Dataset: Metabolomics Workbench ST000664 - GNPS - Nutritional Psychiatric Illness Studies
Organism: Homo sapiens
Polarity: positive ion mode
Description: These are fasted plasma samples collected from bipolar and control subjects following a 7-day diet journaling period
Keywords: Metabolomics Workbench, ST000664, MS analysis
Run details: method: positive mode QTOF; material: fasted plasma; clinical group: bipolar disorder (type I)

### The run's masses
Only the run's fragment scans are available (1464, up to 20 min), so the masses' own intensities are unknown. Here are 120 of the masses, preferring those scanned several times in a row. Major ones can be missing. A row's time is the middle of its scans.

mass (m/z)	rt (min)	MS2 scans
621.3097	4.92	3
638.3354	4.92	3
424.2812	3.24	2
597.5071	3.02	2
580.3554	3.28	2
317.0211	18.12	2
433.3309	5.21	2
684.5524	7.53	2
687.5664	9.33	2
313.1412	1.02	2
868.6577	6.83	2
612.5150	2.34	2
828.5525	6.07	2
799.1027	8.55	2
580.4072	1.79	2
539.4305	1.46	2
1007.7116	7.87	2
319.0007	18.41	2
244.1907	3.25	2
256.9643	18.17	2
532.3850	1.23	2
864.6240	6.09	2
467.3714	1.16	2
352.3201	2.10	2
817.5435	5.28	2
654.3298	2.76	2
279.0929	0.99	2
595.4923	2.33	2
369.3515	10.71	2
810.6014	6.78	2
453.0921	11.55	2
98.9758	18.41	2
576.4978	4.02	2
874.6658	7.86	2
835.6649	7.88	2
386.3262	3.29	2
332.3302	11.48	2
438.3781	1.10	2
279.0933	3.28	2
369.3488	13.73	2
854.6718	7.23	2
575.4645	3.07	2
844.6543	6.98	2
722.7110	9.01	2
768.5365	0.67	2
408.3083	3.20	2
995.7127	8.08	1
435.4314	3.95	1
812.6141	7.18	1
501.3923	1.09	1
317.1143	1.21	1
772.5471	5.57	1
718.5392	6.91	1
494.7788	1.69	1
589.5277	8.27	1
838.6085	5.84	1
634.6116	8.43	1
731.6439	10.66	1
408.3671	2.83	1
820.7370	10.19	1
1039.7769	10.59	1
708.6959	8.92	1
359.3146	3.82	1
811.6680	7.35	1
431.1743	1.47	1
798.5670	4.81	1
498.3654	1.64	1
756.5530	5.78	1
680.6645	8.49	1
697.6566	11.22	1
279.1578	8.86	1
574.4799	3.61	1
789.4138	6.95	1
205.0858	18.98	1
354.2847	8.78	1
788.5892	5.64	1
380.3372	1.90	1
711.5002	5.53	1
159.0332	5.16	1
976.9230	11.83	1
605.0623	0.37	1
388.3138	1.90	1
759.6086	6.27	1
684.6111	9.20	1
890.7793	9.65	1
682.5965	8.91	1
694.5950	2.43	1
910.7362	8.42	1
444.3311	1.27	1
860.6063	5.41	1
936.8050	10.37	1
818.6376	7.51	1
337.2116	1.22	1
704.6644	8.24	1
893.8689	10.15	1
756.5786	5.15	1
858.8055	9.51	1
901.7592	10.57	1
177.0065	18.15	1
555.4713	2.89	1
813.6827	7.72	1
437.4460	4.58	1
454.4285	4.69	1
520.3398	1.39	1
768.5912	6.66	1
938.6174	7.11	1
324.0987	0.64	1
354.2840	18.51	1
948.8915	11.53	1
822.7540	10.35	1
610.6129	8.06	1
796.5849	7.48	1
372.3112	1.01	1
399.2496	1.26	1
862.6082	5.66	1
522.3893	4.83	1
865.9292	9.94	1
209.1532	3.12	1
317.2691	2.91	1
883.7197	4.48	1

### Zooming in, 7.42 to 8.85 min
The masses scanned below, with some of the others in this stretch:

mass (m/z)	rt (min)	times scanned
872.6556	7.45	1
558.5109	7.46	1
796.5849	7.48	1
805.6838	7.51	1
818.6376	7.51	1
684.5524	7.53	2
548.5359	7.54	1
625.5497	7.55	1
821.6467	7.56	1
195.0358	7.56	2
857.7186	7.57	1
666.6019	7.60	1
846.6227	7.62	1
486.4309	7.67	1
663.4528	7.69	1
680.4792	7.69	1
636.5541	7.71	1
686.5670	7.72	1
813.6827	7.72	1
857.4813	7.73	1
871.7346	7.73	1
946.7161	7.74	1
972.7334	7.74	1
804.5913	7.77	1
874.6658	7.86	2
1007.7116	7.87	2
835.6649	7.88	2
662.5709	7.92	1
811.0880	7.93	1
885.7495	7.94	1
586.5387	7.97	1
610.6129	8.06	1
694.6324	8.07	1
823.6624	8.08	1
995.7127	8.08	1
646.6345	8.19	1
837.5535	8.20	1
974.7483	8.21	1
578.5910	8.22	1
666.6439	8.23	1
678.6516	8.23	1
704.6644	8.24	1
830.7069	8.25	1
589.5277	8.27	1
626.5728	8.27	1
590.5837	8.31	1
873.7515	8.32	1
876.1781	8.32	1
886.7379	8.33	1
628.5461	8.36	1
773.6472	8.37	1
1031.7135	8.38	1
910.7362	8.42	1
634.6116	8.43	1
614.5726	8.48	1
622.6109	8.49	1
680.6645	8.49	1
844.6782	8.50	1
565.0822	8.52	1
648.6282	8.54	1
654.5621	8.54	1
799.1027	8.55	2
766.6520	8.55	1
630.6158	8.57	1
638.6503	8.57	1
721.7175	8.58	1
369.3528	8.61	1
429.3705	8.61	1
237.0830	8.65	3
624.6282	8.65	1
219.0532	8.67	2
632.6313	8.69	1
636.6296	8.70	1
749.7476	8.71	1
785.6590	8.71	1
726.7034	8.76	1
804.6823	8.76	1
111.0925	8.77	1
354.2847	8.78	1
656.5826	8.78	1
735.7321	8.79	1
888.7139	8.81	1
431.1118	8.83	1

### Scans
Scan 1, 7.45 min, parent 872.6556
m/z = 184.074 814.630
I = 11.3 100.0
Tentatively the lipid PC O-42:5 (C50H92NO7P, [M+Na]+). This ion alone may not settle the call.

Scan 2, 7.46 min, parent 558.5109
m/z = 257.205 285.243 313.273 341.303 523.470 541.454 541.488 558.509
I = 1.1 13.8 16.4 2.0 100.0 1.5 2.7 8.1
Ion formula probably C33H68NO5+.
Peak assignments:
285.243 C17H33O3+
313.273 C19H37O3+
523.470 C33H63O4+ (loss of H2O + NH3)
558.509 C33H68NO5+ precursor

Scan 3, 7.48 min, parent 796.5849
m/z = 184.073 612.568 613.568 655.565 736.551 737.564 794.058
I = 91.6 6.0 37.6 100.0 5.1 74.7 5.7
Ion formula probably C45H83NO8P+.
Peak assignments:
184.073 C5H15NO4P+
613.568 C38H78O3P+ (loss of C7H5NO5)
655.565 C43H75O4+ (loss of C2H8NO4P)

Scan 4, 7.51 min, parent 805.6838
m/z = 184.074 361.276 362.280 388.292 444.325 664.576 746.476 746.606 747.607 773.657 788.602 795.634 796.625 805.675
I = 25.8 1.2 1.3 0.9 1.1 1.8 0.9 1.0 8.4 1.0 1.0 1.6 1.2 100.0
Ion formula probably C45H94N2O7P+.
Peak assignments:
184.074 C5H15NO4P+
362.280 C19H41NO3P+
747.607 C41H84N2O7P+ (loss of C4H10)
805.675 C45H94N2O7P+ precursor

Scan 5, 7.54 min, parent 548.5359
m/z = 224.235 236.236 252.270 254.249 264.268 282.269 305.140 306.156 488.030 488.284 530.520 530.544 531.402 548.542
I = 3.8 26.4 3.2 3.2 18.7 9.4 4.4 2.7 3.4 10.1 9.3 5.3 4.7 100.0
The ion is C36H70NO2+. This scan alone may not settle the call.

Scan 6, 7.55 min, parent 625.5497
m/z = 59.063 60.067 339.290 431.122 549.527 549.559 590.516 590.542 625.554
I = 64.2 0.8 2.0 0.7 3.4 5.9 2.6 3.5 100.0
The ion is C37H73N2O5+. This ion alone may not settle the call.

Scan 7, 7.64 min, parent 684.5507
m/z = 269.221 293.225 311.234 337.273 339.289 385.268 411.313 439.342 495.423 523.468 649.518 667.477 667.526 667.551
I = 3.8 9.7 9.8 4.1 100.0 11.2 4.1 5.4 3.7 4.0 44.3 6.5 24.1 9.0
Ion C43H74NO5+, likely [M+NH4]+ of C43H70O5; structure open. Likely class: Glycerolipids.
Peak assignments:
293.225 C22H29+
337.273 C21H37O3+
339.289 C21H39O3+
411.313 C24H43O5+
439.342 C26H47O5+
649.518 C43H69O4+ (loss of H2O + NH3)
667.526 C43H71O5+ (loss of NH3)

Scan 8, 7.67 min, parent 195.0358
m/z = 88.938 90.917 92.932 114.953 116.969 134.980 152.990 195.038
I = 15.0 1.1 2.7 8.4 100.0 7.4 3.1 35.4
Likely inorganic or metal-containing ion.

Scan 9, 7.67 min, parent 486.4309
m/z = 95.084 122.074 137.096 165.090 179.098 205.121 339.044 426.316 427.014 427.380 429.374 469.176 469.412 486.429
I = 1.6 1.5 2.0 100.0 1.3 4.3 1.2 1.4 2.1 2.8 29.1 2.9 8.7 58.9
The ion is C32H56NO2+.
Peak assignments:
165.090 C10H13O2+
205.121 C13H17O2+
429.374 C29H49O2+ (loss of C3H7N)
486.429 C32H56NO2+ precursor

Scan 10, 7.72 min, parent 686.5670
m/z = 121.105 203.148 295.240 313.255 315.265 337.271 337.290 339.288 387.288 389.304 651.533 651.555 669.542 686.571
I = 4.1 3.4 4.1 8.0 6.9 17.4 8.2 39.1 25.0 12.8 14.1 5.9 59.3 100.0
diacylglycerol; DG 40:6; C43H72O5; [M+NH4]+. Only the total of carbons and double bonds is known.
Peak assignments:
313.255 C22H33O+
337.290 C25H37+
339.288 C21H39O3+
387.288 C25H39O3+
389.304 C25H41O3+
651.533 C43H71O4+ (loss of H2O + NH3)
669.542 C43H73O5+ (loss of NH3)
686.571 C43H76NO5+ precursor

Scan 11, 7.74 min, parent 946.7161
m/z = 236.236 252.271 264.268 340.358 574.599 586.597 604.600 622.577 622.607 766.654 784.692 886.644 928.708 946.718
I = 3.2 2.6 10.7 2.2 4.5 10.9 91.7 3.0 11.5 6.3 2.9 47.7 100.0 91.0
Ion C52H100NO13+, likely [M+H]+ of C52H99NO13; structure open.
Peak assignments:
264.268 C18H34N+
586.597 C40H76NO+
604.600 C40H78NO2+
766.654 C46H88NO7+ (loss of C6H12O6)
928.708 C52H98NO12+ (loss of H2O)
946.718 C52H100NO13+ precursor

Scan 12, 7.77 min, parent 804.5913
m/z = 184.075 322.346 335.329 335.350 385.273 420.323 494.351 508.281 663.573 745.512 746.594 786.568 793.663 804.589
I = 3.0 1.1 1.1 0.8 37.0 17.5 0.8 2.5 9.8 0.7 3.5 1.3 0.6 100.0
The ion is C47H83NO7P+.
Peak assignments:
420.323 C22H47NO4P+
508.281 C27H43NO6P+
663.573 C45H75O3+ (loss of C2H8NO4P)
804.589 C47H83NO7P+ precursor

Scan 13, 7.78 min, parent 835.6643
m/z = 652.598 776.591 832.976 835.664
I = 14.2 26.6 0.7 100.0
Lipid SM 42:2;O2 (C47H93N2O6P, [M+Na]+); chains and positions are not fixed.
Peak assignments:
776.591 C44H84NNaO6P+ (loss of C3H9N)
835.664 C47H93N2NaO6P+ precursor

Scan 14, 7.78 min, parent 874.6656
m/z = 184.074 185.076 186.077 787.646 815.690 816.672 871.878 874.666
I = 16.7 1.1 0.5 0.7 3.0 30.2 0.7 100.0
ether phosphatidylcholine; PC O-44:7; C52H92NO7P; [M+H]+.
Peak assignments:
184.074 C5H15NO4P+
874.666 C52H93NO7P+ precursor

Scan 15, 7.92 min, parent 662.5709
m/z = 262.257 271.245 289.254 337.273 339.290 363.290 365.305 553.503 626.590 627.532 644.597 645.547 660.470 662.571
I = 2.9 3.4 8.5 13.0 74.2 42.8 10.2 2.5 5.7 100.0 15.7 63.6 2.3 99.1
Fragments are those of a diacylglycerol. Mass fits DG 18:1_20:3, C41H72O5, as [M+NH4]+.
Peak assignments:
289.254 C20H33O+
337.273 C21H37O3+
339.290 C21H39O3+
363.290 C23H39O3+
365.305 C23H41O3+
627.532 C41H71O4+ (loss of H2O + NH3)
645.547 C41H73O5+ (loss of NH3)
662.571 C41H76NO5+ precursor

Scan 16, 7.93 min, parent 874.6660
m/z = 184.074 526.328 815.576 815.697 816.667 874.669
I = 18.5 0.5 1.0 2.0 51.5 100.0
Ion formula probably C52H93NO7P+. This scan alone may not settle the call.
Peak assignments:
184.074 C5H15NO4P+
874.669 C52H93NO7P+ precursor

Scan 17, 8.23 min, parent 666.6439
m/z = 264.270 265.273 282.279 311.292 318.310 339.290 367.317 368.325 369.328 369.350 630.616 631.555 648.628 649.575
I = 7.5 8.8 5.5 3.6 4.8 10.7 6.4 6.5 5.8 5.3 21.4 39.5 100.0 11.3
Likely the lipid Cer 42:1;O3 (C42H83NO4, [M+H]+). This scan alone may not settle the call.
Peak assignments:
264.270 C18H34N+
282.279 C18H36NO+
339.290 C21H39O3+
630.616 C42H80NO2+ (loss of 2 H2O)
648.628 C42H82NO3+ (loss of H2O)

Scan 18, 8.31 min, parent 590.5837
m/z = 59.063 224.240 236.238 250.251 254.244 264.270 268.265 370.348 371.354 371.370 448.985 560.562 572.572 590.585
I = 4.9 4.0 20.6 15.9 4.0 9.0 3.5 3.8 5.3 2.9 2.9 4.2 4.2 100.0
Cer 39:1;O2, C39H77NO3, [M+H-H2O]+; ceramide by its class-specific fragments.
Peak assignments:
236.238 C16H30N+
264.270 C18H34N+
268.265 C17H34NO+
590.585 C39H76NO2+ precursor

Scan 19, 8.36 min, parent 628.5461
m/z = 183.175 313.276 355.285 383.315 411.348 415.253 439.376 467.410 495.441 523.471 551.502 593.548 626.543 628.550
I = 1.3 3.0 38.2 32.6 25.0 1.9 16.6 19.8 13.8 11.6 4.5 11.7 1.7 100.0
Ion formula probably C37H74NO6+.
Peak assignments:
313.276 C19H37O3+
355.285 C21H39O4+
383.315 C23H43O4+
411.348 C25H47O4+
439.376 C27H51O4+ (loss of C10H23NO2)
467.410 C29H55O4+ (loss of C8H19NO2)
495.441 C31H59O4+ (loss of C6H15NO2)
523.471 C33H63O4+ (loss of C4H11NO2)
551.502 C35H67O4+ (loss of C2H7NO2)
628.550 C37H74NO6+ precursor

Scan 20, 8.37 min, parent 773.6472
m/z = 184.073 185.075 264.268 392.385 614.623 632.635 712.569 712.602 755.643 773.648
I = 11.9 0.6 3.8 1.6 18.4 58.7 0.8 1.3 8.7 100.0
The ion is C44H90N2O6P+.
Peak assignments:
184.073 C5H15NO4P+
264.268 C18H34N+
614.623 C42H80NO+
632.635 C42H82NO2+ (loss of C2H8NO4P)
755.643 C44H88N2O5P+ (loss of H2O)
773.648 C44H90N2O6P+ precursor

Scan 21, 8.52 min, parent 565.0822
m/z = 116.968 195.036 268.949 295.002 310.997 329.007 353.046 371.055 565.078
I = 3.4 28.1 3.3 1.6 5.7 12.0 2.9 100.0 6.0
Tentative formulas, best first: C27H22N2O8PS+ 0.13.

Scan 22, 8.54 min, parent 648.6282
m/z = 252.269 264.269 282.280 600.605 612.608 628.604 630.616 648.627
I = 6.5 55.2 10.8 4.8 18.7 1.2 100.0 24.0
Lipid: Cer 18:1;O2/24:1 (C42H81NO3, [M+H]+).
Peak assignments:
252.269 C17H34N+
264.269 C18H34N+
282.280 C18H36NO+
600.605 C41H78NO+ (loss of CH4O2)
612.608 C42H78NO+ (loss of 2 H2O)
630.616 C42H80NO2+ (loss of H2O)
648.627 C42H82NO3+ precursor

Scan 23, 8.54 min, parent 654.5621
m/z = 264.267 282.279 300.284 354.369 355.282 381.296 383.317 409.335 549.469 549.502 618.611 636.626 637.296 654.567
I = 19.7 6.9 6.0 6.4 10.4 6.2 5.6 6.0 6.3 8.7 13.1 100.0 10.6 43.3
Ion formula probably C39H76NO6+. This scan alone may not settle the call.

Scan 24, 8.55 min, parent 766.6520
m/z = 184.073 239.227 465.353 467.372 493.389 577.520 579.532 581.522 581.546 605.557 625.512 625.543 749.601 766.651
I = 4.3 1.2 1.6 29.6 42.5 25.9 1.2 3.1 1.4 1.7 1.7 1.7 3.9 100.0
Ion formula probably C46H88NO7+.
Peak assignments:
467.372 C28H51O5+
493.389 C30H53O5+
577.520 C37H69O4+ (loss of C9H19NO3)
625.543 C38H73O6+ (loss of C8H15NO)
766.651 C46H88NO7+ precursor

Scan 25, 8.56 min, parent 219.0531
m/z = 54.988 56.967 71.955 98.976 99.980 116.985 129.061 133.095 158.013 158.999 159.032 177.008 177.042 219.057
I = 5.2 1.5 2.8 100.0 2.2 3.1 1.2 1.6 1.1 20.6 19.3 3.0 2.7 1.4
Likely metal adduct ion.

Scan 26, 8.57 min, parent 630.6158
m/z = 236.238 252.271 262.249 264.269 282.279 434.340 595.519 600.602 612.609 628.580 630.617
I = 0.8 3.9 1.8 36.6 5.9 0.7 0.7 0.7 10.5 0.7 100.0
Appears at about the same time as scan 22, and together they fit one molecule, C42H81NO3, as [M+H]+ there and [M+H-H2O]+ here. So this ion is probably C42H80NO2+.
Peak assignments:
252.271 C17H34N+
264.269 C18H34N+
282.279 C18H36NO+
612.609 C42H78NO+ (loss of H2O)
630.617 C42H80NO2+ precursor

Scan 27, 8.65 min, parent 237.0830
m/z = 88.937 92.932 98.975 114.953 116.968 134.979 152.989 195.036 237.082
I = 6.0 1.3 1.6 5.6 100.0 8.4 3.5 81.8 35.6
Likely inorganic or metal-containing ion.

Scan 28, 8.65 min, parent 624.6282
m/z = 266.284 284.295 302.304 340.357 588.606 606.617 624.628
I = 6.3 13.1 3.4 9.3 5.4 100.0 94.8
Lipid Cer 40:0;O2 (C40H81NO3, [M+H]+); chains and positions are not fixed.
Peak assignments:
266.284 C18H36N+
284.295 C18H38NO+
340.357 C22H46NO+
588.606 C40H78NO+ (loss of 2 H2O)
606.617 C40H80NO2+ (loss of H2O)

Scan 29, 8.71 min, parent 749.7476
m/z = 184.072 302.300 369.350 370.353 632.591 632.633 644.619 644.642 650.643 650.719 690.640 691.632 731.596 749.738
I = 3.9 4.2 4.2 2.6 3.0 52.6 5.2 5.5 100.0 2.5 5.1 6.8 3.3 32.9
Tentative formulas, best first: C48H97N2O3+ 0.25.

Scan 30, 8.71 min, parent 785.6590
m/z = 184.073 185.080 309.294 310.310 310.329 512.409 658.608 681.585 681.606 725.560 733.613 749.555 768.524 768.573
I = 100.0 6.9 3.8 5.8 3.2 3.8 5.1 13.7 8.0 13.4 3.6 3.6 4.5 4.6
Tentatively the lipid SM 40:2;O2 (C45H89N2O6P, [M+H]+). This scan alone may not settle the call.
Peak assignments:
184.073 C5H15NO4P+
310.310 C20H40NO+

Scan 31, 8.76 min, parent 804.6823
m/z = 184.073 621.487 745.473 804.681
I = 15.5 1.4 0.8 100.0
Ion C46H95NO7P+, likely [M+H]+ of C46H94NO7P; structure open.
Peak assignments:
184.073 C5H15NO4P+
621.487 C34H70O7P+ (loss of C12H25N)
804.681 C46H95NO7P+ precursor

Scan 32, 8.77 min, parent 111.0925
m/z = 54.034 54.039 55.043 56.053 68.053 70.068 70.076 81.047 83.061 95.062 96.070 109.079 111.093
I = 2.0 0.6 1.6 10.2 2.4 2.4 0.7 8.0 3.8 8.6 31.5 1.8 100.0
The ion is C6H11N2+.

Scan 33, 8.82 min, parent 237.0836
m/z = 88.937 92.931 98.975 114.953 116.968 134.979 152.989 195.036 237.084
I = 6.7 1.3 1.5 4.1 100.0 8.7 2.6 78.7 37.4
Likely inorganic or metal-containing ion.

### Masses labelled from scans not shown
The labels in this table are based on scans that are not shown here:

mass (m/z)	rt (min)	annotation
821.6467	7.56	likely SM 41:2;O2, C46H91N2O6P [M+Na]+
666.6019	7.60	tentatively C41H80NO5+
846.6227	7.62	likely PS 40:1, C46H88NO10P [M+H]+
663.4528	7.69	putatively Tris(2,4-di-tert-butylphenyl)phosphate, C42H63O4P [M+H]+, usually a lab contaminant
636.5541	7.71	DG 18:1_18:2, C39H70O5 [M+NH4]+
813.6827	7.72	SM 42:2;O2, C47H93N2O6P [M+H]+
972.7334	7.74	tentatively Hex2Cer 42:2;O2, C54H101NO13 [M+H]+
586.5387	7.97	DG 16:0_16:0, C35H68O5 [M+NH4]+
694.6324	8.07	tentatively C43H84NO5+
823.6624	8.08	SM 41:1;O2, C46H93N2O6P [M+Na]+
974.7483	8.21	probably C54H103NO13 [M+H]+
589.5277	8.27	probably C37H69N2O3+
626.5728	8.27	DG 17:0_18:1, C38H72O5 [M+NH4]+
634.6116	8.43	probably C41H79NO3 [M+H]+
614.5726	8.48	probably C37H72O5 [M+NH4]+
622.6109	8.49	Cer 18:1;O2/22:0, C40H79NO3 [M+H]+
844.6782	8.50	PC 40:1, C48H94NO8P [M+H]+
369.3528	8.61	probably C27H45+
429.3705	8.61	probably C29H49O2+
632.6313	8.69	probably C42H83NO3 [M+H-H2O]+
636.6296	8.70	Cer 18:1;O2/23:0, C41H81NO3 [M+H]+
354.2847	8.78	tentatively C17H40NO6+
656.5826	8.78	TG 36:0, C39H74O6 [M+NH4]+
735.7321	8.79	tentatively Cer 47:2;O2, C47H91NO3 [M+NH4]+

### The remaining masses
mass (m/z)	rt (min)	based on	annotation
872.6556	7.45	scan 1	tentatively PC O-42:5, C50H92NO7P [M+Na]+
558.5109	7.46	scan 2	tentatively C33H68NO5+
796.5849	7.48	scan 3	tentatively C45H83NO8P+
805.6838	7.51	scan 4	tentatively C45H94N2O7P+
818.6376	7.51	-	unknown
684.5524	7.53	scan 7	probably C43H70O5 [M+NH4]+
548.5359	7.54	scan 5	probably C36H70NO2+
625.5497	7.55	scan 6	probably C37H73N2O5+
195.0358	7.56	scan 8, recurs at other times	probably an inorganic or metal-containing ion (perhaps background, or a peak's tail)
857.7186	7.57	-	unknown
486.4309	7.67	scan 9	C32H56NO2+
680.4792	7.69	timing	probably [M+NH4]+ of the molecule that gives 663.4528 (putatively Tris(2,4-di-tert-butylphenyl)phosphate), usually a lab contaminant
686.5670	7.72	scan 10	DG 40:6, C43H72O5 [M+NH4]+
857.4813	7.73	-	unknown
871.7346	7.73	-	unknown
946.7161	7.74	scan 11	probably C52H99NO13 [M+H]+
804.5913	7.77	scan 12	C47H83NO7P+
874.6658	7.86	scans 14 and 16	PC O-44:7, C52H92NO7P [M+H]+
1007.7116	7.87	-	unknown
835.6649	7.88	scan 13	SM 42:2;O2, C47H93N2O6P [M+Na]+
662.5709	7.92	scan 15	DG 18:1_20:3, C41H72O5 [M+NH4]+
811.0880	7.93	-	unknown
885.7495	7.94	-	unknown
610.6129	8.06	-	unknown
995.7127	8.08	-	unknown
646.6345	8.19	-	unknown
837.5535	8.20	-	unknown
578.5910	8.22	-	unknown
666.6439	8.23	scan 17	likely Cer 42:1;O3, C42H83NO4 [M+H]+
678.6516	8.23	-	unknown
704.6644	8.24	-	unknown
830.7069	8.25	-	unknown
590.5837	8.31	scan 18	Cer 39:1;O2, C39H77NO3 [M+H-H2O]+
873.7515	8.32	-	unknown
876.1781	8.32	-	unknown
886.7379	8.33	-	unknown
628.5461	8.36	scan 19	tentatively C37H74NO6+
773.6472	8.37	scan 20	C44H90N2O6P+
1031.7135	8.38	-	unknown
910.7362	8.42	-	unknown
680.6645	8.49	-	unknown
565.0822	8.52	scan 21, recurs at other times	unknown (perhaps background, or a peak's tail)
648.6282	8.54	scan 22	Cer 18:1;O2/24:1, C42H81NO3 [M+H]+
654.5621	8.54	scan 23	tentatively C39H76NO6+
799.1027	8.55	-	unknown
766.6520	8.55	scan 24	tentatively C46H88NO7+
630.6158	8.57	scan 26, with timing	probably [M+H-H2O]+ of the molecule that gives 648.6282 (Cer 18:1;O2/24:1)
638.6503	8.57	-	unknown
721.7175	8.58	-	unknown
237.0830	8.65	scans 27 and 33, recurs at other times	probably an inorganic or metal-containing ion (perhaps background, or a peak's tail)
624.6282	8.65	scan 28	Cer 40:0;O2, C40H81NO3 [M+H]+
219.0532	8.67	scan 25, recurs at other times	probably a metal adduct ion (perhaps background, or a peak's tail)
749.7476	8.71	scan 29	unknown
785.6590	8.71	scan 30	tentatively SM 40:2;O2, C45H89N2O6P [M+H]+
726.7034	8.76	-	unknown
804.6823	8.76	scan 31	probably C46H94NO7P [M+H]+
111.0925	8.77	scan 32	probably C6H11N2+
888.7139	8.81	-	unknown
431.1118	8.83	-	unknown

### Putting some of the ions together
- At 7.69 min, 2 masses probably come from one molecule, putatively Tris(2,4-di-tert-butylphenyl)phosphate (C42H63O4P), usually a lab contaminant: 663.4528 [M+H]+ and 680.4792 [M+NH4]+.
- At 8.54 min, 2 masses probably come from one molecule, Cer 18:1;O2/24:1 (C42H81NO3): 648.6282 [M+H]+ and 630.6158 [M+H-H2O]+.